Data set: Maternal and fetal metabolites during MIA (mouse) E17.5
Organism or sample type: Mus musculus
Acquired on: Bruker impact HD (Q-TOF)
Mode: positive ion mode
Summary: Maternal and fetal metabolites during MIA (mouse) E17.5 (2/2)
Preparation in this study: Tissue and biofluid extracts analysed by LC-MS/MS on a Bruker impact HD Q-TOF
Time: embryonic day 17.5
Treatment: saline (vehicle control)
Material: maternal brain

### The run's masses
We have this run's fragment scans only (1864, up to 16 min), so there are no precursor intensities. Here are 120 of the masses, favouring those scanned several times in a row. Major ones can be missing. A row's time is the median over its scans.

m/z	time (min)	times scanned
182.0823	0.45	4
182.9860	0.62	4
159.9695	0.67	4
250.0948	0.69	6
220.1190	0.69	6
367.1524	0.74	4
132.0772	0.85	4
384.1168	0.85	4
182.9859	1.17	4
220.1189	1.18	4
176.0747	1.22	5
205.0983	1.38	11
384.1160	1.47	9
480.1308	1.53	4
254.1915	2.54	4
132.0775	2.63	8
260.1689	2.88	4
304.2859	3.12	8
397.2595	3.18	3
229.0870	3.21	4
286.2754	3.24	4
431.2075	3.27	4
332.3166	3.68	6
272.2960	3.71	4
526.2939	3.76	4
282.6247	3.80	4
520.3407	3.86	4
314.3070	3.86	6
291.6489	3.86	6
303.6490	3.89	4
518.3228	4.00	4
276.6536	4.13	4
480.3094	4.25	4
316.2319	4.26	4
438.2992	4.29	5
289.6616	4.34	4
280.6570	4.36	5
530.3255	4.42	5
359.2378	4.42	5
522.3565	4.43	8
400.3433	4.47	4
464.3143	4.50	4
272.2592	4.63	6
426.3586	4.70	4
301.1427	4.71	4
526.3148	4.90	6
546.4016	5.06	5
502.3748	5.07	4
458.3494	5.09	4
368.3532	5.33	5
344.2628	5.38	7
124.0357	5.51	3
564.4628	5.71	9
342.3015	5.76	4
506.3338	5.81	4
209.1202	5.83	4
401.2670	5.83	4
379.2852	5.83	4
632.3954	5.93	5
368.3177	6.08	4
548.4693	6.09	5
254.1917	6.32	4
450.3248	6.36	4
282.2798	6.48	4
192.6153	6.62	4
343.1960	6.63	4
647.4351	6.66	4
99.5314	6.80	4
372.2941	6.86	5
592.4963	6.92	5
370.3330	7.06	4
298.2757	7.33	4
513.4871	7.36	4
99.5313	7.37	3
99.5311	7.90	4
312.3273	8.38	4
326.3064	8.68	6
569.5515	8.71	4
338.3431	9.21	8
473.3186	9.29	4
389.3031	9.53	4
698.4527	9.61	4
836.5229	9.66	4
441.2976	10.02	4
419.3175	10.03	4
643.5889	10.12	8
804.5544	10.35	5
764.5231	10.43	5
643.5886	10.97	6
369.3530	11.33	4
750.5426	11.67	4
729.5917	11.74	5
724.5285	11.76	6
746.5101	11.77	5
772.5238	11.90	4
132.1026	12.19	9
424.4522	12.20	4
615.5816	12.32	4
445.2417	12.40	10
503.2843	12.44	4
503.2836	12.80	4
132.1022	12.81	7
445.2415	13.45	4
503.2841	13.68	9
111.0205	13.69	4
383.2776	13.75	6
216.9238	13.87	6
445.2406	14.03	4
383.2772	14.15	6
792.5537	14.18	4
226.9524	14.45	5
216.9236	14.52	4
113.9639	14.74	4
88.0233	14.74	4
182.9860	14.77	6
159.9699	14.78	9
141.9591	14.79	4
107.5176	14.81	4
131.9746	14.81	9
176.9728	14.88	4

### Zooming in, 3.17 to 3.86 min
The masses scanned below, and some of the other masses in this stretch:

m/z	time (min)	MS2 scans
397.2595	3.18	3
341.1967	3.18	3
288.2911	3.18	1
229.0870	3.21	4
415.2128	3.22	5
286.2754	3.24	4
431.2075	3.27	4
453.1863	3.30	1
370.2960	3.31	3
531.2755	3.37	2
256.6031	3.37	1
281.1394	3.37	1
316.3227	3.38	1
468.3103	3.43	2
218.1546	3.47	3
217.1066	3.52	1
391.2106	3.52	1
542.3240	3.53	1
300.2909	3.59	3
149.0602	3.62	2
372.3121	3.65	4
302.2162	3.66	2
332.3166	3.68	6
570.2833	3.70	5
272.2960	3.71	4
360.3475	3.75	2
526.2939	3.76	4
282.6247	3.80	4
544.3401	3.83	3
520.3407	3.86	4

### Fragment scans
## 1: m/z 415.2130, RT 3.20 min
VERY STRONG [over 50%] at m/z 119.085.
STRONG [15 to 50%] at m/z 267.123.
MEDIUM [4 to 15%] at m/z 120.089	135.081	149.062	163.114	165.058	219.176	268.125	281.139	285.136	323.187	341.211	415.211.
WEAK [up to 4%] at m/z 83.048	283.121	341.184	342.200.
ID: Ion formula C24H31O6+; adduct and structure open. Estimated probability 0.97.
Peak formulas, by exact mass: 119.085 = C9H11+; 135.081 = C9H11O+; 219.176 = C15H23O+; 267.123 = C14H19O5+; 281.139 = C15H21O5+; 323.187 = C18H27O5+ (loss of C6H4O); 341.211 = C22H29O3+ (loss of C2H2O3); 415.211 = C24H31O6+ precursor
Structure candidates for C24H30O6 [M+H]+, most likely first: Austinoneol, C=C1C2(C)CC3=C(C)C4(C=CC(=O)OC4(C)C)CCC3(C)C1(C(=O)OC)C(=O)C2O (0.14); Dimethyldibenzylidene sorbitol, Cc1ccc(C2OC3COC(c4ccc(C)c(C)c4)OC3C(C(O)CO)O2)cc1C (0.03); not listed (0.83)

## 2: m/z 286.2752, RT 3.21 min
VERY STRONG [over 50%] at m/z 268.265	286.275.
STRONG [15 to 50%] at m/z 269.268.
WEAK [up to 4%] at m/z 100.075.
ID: C17H36NO2+; most likely C17H35NO2 as [M+H]+. No structure assigned. Estimated probability 0.92.
Peak formulas, by exact mass: 268.265 = C17H34NO+ (loss of H2O); 286.275 = C17H36NO2+ precursor

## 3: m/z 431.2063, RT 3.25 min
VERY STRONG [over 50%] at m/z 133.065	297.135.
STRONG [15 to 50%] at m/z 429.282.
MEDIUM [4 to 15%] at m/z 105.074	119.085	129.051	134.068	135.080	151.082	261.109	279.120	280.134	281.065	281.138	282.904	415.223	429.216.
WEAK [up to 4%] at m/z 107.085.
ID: Tentative composition C24H31O7+. This scan alone may not settle the call. Estimated probability 0.81.
Peak formulas, by exact mass: 119.085 = C9H11+; 133.065 = C9H9O+; 135.080 = C9H11O+; 281.065 = C13H13O7+; 281.138 = C15H21O5+; 297.135 = C15H21O6+

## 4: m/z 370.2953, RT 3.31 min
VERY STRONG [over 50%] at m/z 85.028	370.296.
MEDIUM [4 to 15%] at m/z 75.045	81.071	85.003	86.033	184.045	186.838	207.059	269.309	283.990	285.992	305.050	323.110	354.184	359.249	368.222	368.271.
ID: Tentative composition C21H40NO4+. Estimated probability 0.55.
Peak formulas, by exact mass: 85.028 = C4H5O2+; 370.296 = C21H40NO4+ precursor

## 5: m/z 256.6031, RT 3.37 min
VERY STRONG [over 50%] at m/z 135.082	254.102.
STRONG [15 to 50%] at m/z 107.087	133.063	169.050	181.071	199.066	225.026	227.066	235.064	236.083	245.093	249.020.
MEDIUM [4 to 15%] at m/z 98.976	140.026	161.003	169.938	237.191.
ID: No formula scored well. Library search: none.

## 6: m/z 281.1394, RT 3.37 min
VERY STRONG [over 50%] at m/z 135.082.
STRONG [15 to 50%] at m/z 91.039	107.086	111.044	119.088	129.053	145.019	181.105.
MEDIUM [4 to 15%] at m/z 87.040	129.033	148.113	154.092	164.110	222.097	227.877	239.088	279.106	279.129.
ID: Tentative composition C15H21O5+.

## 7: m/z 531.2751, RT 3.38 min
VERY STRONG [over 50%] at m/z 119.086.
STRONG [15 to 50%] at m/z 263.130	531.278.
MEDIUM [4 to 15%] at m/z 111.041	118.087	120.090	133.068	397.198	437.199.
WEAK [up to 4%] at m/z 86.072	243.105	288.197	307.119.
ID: By mass alone: 119.086 C9H11+, 118.087 C5H12NO2+. Ranked ion formulas (unconfirmed): C25H43N2O8S+ 0.18. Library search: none.

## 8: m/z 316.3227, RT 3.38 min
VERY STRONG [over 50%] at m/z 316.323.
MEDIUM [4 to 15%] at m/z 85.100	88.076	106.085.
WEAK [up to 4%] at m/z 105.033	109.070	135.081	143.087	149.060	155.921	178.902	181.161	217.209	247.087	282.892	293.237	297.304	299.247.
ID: Ion formula C19H42NO2+; adduct and structure open. This scan alone may not settle the call.

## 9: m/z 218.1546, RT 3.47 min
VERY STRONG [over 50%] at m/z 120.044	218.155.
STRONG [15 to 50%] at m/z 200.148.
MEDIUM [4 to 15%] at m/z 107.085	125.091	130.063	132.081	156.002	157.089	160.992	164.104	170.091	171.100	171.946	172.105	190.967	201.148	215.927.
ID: C14H20NO+; most likely C14H19NO as [M+H]+. No structure assigned.

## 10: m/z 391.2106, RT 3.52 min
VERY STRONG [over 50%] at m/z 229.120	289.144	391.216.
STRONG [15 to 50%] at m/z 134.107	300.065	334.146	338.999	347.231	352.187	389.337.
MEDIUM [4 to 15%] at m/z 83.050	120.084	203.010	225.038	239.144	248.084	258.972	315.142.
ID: By mass alone: 83.050 C5H7O+. No formula scored well. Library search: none.

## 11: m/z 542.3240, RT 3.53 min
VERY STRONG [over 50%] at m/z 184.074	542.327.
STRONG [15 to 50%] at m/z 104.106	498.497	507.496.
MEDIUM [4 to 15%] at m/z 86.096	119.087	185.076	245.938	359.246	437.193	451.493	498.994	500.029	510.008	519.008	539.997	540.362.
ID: Level 3: LPC 20:5 | C28H48NO7P | [M+H]+.
Peak formulas, by exact mass: 184.074 = C5H15NO4P+; 542.327 = C28H49NO7P+ precursor

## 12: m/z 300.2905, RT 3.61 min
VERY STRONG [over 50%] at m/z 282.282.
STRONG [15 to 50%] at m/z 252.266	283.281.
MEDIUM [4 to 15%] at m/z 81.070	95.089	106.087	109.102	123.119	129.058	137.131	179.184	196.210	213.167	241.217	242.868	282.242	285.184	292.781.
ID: Ion formula C18H38NO2+; adduct and structure open.

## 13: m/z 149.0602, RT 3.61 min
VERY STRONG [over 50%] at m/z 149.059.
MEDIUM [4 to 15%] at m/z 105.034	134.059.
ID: C9H9O2+; most likely C9H8O2 as [M+H]+. No structure assigned. This scan alone may not settle the call. Estimated probability 0.76.
Peak formulas, by exact mass: 105.034 = C7H5O+ (loss of C2H4O); 149.059 = C9H9O2+ precursor
Structure candidates for C9H8O2 [M+H]+, most likely first: Vinyl benzoate, C=COC(=O)c1ccccc1 (0.29); not listed (0.71)

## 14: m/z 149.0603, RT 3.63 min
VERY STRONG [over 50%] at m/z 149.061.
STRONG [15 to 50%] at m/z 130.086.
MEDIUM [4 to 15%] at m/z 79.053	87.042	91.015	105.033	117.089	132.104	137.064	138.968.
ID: C9H9O2+; most likely C9H8O2 as [M+H]+. No structure assigned.

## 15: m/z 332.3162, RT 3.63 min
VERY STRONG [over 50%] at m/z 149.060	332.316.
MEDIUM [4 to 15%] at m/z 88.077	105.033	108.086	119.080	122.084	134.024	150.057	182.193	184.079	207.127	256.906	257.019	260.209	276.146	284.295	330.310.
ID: Tentative composition C19H42NO3+. This scan alone may not settle the call.

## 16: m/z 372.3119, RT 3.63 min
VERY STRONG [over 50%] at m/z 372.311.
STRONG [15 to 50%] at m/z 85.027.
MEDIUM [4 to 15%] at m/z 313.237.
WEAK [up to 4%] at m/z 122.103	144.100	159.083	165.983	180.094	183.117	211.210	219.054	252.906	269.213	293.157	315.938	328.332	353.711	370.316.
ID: Ion formula C21H42NO4+; adduct and structure open.

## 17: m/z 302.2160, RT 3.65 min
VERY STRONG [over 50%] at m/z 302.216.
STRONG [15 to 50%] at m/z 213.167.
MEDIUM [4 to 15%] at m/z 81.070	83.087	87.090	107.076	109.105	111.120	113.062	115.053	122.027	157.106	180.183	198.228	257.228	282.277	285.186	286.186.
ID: Tentative composition C16H32NO2S+.

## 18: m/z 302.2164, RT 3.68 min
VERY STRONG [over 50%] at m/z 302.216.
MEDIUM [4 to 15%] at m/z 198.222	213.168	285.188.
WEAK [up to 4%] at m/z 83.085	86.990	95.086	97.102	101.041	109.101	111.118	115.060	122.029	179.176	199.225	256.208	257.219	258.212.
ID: Tentative composition C16H32NO2S+. Estimated probability 0.89.
Peak formulas, by exact mass: 83.085 = C6H11+; 86.990 = C3H3OS+; 95.086 = C7H11+; 97.102 = C7H13+; 109.101 = C8H13+; 111.118 = C8H15+; 198.222 = C13H28N+; 213.168 = C13H25S+ (loss of C3H7NO2); 285.188 = C16H29O2S+ (loss of NH3); 302.216 = C16H32NO2S+ precursor

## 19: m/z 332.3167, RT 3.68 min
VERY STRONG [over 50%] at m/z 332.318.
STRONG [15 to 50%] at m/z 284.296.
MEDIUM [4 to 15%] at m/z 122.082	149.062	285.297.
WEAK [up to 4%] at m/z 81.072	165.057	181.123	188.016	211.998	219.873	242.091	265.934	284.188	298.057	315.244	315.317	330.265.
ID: Tentative composition C19H42NO3+. Estimated probability 0.80.
Peak formulas, by exact mass: 122.082 = C4H12NO3+; 284.296 = C18H38NO+ (loss of CH4O2); 332.318 = C19H42NO3+ precursor

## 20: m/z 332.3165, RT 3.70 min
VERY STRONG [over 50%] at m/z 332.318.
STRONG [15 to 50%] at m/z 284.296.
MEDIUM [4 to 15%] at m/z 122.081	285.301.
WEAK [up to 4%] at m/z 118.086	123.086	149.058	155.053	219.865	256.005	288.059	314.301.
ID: Tentative composition C19H42NO3+. This scan alone may not settle the call. Estimated probability 0.79.
Peak formulas, by exact mass: 118.086 = C5H12NO2+; 122.081 = C4H12NO3+; 284.296 = C18H38NO+ (loss of CH4O2); 332.318 = C19H42NO3+ precursor

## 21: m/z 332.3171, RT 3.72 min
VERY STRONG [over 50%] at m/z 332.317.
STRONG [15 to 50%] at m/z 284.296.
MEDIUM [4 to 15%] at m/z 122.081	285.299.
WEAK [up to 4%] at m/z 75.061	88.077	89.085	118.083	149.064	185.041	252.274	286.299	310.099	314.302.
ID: Tentative composition C19H42NO3+. This scan alone may not settle the call. Estimated probability 0.79.
Peak formulas, by exact mass: 88.077 = C4H10NO+; 122.081 = C4H12NO3+; 284.296 = C18H38NO+ (loss of CH4O2); 332.317 = C19H42NO3+ precursor

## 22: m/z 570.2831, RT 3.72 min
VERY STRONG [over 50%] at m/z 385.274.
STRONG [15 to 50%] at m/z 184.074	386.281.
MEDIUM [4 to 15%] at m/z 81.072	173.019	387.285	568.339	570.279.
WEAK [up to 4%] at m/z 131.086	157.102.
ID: Tentatively the lipid LPS 22:6 (C28H44NO9P, [M+H]+). This scan alone may not settle the call. Estimated probability 0.62.
Peak formulas, by exact mass: 184.074 = C5H15NO4P+; 386.281 = C21H41NO3P+; 570.279 = C28H45NO9P+ precursor

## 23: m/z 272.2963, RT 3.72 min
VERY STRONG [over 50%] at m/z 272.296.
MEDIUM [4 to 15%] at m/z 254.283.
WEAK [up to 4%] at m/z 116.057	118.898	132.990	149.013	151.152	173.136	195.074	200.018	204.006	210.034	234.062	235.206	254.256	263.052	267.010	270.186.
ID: Tentative composition C17H38NO+.

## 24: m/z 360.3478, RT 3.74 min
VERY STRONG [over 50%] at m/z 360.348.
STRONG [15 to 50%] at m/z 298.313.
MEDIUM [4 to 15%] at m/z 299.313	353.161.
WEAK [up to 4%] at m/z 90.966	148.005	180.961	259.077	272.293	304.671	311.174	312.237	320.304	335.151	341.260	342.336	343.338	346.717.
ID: Tentative composition C21H46NO3+. This scan alone may not settle the call.

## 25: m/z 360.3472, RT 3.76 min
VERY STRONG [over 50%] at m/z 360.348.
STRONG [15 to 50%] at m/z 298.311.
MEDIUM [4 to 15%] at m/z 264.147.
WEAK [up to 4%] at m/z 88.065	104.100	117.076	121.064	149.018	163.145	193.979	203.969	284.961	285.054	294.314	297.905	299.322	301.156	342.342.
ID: Tentative composition C21H46NO3+. This scan alone may not settle the call.

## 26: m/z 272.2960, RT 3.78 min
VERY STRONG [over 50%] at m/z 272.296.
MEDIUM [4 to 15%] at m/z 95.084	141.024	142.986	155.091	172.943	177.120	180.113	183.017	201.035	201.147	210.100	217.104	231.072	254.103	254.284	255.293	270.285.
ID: Tentative composition C17H38NO+.

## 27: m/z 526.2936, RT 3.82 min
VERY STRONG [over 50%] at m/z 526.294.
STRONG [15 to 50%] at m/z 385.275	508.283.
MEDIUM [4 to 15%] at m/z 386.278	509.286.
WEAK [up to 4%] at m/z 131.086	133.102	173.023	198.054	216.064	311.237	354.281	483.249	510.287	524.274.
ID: [M+H]+ of LPE 22:6, C27H44NO7P (rule-based lipid annotation).
Peak formulas, by exact mass: 216.064 = C5H15NO6P+; 311.237 = C22H31O+; 354.281 = C24H36NO+; 385.275 = C25H37O3+; 508.283 = C27H43NO6P+ (loss of H2O); 526.294 = C27H45NO7P+ precursor

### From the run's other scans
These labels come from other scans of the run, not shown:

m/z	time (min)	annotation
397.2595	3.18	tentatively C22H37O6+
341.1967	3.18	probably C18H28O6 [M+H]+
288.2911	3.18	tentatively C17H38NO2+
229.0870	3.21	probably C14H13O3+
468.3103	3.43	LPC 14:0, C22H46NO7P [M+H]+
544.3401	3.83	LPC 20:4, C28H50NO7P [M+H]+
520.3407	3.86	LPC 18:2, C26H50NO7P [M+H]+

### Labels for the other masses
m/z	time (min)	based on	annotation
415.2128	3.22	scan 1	C24H31O6+
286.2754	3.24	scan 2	probably C17H35NO2 [M+H]+
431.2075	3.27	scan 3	tentatively C24H31O7+
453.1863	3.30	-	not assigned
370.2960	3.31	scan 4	tentatively C21H40NO4+
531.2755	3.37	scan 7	not assigned
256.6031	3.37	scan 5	not assigned
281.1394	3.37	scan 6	tentatively C15H21O5+
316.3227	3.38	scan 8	probably C19H42NO2+
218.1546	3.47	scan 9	probably C14H19NO [M+H]+
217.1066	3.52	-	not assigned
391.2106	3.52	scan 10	not assigned
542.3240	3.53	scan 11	LPC 20:5, C28H48NO7P [M+H]+
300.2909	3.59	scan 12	probably C18H38NO2+
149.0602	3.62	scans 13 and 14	probably C9H8O2 [M+H]+
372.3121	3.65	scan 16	probably C21H42NO4+
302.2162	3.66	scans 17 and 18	tentatively C16H32NO2S+
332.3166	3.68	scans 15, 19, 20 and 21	tentatively C19H42NO3+
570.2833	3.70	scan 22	tentatively LPS 22:6, C28H44NO9P [M+H]+
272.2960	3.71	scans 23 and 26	tentatively C17H38NO+
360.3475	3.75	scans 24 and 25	tentatively C21H46NO3+
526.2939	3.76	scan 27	LPE 22:6, C27H44NO7P [M+H]+
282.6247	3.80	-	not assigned